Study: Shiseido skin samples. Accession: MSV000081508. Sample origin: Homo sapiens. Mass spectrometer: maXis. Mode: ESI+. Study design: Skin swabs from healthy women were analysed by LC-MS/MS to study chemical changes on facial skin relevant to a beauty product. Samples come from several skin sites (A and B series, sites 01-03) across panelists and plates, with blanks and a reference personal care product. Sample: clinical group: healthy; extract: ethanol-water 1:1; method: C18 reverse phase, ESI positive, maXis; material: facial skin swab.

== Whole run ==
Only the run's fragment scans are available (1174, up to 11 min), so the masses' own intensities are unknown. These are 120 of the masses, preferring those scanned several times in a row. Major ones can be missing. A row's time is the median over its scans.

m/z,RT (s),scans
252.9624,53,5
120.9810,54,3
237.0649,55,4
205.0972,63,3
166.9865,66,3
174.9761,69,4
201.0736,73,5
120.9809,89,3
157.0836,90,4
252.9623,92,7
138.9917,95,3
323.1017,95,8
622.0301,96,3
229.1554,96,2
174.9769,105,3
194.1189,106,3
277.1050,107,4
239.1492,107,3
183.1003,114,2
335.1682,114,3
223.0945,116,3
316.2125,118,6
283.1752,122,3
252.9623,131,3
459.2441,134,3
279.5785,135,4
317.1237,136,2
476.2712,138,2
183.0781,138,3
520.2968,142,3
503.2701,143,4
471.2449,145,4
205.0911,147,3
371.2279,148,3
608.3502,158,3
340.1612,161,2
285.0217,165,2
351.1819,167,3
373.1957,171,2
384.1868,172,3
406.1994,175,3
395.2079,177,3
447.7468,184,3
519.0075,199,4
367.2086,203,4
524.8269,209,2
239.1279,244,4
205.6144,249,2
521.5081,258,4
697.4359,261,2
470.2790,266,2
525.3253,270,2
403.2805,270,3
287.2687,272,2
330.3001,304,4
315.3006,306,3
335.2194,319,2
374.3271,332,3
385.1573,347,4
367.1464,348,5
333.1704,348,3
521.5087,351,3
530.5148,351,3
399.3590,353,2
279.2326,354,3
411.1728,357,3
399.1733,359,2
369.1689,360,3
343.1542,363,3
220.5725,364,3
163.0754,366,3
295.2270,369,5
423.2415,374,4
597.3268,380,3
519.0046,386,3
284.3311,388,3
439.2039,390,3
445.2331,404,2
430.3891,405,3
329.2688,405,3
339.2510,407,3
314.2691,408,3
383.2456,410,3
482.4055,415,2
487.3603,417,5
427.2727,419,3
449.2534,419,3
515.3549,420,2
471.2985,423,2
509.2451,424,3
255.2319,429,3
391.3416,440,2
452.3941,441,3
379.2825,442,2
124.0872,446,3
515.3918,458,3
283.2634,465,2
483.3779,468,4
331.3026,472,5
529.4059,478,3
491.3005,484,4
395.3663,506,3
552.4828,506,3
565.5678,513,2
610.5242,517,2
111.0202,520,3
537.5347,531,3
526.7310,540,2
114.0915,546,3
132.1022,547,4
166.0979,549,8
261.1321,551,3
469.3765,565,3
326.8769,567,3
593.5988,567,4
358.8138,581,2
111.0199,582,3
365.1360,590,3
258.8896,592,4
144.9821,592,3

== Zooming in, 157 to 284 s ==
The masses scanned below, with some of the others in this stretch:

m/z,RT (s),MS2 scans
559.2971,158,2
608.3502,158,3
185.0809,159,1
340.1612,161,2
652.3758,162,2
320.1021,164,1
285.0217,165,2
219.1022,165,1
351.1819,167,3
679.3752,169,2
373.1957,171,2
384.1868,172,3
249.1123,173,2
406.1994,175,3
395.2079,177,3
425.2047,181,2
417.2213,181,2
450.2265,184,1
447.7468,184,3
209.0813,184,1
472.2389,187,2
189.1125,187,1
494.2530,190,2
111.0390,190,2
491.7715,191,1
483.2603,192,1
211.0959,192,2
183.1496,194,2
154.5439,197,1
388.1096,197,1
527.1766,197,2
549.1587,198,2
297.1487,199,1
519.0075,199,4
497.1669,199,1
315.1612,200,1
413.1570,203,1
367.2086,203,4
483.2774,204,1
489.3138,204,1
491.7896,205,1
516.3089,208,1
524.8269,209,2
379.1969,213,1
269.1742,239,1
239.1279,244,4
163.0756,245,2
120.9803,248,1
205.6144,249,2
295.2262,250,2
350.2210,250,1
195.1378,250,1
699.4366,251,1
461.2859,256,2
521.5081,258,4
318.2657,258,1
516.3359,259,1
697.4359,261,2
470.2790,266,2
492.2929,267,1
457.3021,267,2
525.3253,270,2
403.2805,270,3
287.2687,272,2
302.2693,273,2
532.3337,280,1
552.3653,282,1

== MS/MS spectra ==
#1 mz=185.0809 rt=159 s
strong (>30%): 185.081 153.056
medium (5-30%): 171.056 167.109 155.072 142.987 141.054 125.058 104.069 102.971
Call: [M+H]+ of C9H12O4; best candidate, uncertain: 3,4,5-Trimethoxyphenol, COc1cc(O)cc(OC)c1OC. Confidence 0.52.
Assigned peaks: 185.081 precursor; 155.072 C8H11O3+ loss of CH2O; 153.056 C8H9O3+ loss of CH4O; 141.054 C7H9O3+ loss of C2H4O
Structure candidates for C9H12O4 [M+H]+, most likely first: 3,4,5-Trimethoxyphenol, COc1cc(O)cc(OC)c1OC: 0.52; none of these: 0.48

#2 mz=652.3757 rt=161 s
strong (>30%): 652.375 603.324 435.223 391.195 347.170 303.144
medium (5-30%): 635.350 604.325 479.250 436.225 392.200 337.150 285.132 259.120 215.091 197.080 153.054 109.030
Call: Neutral losses: NH3 to 635.350. Candidate ion formulas, none certain: C33H54N3O10+ 0.12; C40H50N3O5+ 0.10.

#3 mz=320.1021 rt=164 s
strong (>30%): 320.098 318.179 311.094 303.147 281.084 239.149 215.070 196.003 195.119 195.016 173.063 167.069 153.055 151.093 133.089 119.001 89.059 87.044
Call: Fragments with one fitting formula: 89.059 C4H9O2+, 87.044 C4H7O2+.

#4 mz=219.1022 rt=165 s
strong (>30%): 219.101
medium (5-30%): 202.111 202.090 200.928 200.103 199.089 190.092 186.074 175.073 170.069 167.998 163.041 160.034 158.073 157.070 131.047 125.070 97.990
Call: Tentative composition C13H15O3+. A better scan would help confirm this. Much of the strong signal is not assigned to this ion.

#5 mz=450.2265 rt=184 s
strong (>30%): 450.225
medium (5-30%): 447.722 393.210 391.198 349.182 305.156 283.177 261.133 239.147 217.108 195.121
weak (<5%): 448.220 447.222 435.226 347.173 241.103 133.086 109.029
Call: Unassigned.

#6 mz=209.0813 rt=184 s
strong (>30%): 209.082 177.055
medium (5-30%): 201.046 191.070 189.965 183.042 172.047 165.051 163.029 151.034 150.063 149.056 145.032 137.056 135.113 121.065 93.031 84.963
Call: Ion C11H13O4+, likely [M+H]+ of C11H12O4; structure open.

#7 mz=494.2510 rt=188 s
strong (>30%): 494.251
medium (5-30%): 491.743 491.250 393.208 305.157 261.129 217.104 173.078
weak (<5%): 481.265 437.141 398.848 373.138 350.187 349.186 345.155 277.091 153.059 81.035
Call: Fragments with one fitting formula: 81.035 C5H5O+.

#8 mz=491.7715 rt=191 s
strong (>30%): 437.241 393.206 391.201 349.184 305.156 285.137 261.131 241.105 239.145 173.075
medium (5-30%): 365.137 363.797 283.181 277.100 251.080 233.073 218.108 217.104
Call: No confident match or formula.

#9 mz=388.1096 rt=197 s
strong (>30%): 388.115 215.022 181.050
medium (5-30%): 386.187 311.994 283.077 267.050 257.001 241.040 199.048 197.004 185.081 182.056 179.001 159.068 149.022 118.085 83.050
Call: Fragments with one fitting formula: 118.085 C5H12NO2+.

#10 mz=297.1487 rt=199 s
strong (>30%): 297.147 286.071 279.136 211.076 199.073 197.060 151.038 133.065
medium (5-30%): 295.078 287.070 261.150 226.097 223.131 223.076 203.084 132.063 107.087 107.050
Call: Tentative composition C19H21O3+.

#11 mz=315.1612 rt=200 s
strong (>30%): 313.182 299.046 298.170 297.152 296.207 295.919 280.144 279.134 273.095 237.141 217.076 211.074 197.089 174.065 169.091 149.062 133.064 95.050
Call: Tentative composition C19H23O4+. A better scan would help confirm this.

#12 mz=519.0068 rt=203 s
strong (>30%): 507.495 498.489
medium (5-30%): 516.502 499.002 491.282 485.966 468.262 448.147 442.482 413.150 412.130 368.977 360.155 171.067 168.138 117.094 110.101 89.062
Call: Neutral losses: HF to 499.002.

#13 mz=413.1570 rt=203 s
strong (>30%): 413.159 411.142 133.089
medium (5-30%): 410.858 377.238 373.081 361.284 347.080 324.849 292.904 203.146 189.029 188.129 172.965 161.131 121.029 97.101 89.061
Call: Fragments with one fitting formula: 97.101 C7H13+, 89.061 C4H9O2+.

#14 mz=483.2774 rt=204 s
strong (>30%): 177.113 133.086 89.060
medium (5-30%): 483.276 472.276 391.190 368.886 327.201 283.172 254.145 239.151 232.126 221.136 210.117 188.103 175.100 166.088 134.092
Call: Fragments with one fitting formula: 89.060 C4H9O2+.

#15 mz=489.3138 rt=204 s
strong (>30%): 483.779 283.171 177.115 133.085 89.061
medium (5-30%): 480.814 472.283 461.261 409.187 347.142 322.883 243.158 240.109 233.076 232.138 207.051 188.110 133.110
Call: Fragments with one fitting formula: 89.061 C4H9O2+.

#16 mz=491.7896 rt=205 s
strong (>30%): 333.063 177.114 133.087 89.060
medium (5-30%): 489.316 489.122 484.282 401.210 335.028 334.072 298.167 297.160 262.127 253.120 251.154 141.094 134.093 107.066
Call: Fragments with one fitting formula: 89.060 C4H9O2+.

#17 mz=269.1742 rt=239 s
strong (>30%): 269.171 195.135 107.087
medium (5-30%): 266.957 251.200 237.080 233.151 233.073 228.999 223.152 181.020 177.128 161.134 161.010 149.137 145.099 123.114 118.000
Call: Neutral losses: 2 H2O to 233.151, C6H10O4 to 123.114. Fragments with one fitting formula: 107.087 C8H11+.

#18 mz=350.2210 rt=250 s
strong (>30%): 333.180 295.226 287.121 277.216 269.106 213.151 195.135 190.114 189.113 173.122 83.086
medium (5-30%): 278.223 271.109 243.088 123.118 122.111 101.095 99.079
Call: Fragments with one fitting formula: 123.118 C9H15+, 83.086 C6H11+.

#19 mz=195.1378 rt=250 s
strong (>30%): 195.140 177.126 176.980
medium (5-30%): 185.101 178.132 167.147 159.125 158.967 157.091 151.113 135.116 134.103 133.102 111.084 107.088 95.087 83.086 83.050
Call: Ion formula C12H19O2+; adduct and structure open.

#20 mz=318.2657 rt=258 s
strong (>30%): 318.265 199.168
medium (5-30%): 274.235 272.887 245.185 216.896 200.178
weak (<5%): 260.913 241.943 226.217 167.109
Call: Candidate ion formulas, none certain: C17H36NO4+ 0.32.

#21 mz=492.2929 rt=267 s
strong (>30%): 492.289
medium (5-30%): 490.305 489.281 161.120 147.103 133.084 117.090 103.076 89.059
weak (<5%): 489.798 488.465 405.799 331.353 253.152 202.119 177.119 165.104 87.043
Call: Fragments with one fitting formula: 89.059 C4H9O2+, 87.043 C4H7O2+.

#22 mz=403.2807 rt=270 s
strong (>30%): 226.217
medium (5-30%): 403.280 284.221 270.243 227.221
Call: Tentative composition C20H39N2O6+. Confidence 0.67. Class: Carboxylic acids and derivatives.
Assigned peaks: 403.280 precursor; 284.221 C16H30NO3+ loss of C4H9NO3; 270.243 C16H32NO2+ loss of C4H7NO4; 226.217 C14H28NO+ loss of C6H11NO5
Structure candidates for C20H38N2O6 [M+H]+, most likely first: CCCCCCCCCCCC(=O)N(CCO)CCN(CC(=O)O)CC(=O)O: 0.28; CCCCCCCCCCCC(=O)NCCN(CCOCC(=O)O)CC(=O)O: 0.10; none of these: 0.62

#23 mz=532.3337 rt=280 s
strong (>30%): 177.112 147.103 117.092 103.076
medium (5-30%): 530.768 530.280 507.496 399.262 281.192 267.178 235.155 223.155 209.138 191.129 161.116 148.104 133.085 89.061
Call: Fragments with one fitting formula: 89.061 C4H9O2+. Candidate ion formulas, none certain: C27H50NO7S+ 0.12.

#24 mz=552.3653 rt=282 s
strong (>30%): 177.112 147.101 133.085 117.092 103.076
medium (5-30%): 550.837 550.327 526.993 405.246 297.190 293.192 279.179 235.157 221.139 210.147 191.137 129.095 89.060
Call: Fragments with one fitting formula: 89.060 C4H9O2+.

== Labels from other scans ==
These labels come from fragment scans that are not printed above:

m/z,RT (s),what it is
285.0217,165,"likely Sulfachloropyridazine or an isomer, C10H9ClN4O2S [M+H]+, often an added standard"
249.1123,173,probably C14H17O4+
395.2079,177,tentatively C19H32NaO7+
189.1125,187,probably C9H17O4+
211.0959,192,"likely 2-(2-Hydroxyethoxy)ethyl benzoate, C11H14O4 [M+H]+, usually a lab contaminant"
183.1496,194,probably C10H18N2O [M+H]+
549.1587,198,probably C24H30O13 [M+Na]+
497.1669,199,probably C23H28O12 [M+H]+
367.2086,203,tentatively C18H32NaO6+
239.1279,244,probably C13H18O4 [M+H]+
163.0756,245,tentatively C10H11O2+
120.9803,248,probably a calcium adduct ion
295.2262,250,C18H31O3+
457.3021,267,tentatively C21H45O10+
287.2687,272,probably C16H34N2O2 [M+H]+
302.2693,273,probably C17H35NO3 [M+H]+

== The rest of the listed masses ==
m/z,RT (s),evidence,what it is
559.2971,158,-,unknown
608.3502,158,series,"probably an ethoxylated polymer, one of a series with steps of C2H4O"
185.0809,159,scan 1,"tentatively 3,4,5-Trimethoxyphenol, C9H12O4 [M+H]+"
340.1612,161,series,"probably an ethoxylated polymer, one of a series with steps of C2H4O"
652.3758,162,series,"probably an ethoxylated polymer, one of a series with steps of C2H4O"
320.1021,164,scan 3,unknown
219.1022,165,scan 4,tentatively C13H15O3+ (the spectrum may be mixed)
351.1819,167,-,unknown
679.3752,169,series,"probably an ethoxylated polymer, one of a series with steps of C2H4O"
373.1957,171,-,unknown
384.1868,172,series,"probably an ethoxylated polymer, one of a series with steps of C2H4O"
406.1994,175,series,"probably an ethoxylated polymer, one of a series with steps of C2H4O"
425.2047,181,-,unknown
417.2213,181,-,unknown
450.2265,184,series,"probably an ethoxylated polymer, one of a series with steps of C2H4O"
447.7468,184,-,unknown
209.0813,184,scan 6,probably C11H12O4 [M+H]+
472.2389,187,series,"probably an ethoxylated polymer, one of a series with steps of C2H4O"
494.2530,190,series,"probably an ethoxylated polymer, one of a series with steps of C2H4O"
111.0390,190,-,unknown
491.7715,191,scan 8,unknown
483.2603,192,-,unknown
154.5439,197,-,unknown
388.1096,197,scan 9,unknown
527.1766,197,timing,probably [M+H]+ of the molecule that gives 549.1587 (C24H30O13)
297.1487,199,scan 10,tentatively C19H21O3+
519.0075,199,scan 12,unknown
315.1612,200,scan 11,tentatively C19H23O4+
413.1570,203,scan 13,unknown
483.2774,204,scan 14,unknown
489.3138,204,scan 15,unknown
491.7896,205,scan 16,unknown
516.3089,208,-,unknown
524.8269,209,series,"probably an ethoxylated polymer, one of a series with steps of C2H4O"
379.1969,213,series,"probably an ethoxylated polymer, one of a series with steps of C2H4O"
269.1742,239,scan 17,unknown
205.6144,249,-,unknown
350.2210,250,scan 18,unknown
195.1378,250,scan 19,probably C12H19O2+
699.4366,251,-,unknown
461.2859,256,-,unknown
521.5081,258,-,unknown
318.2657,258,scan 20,unknown
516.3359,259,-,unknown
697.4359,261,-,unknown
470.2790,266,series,"probably an ethoxylated polymer, one of a series with steps of C2H4O"
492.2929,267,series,"probably an ethoxylated polymer, one of a series with steps of C2H4O"
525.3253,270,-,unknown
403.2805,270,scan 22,tentatively C20H39N2O6+
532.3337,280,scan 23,unknown
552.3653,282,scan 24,unknown

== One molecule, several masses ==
- At 198 s, 2 masses probably come from one molecule, C24H30O13: 549.1587 [M+Na]+ and 527.1766 [M+H]+.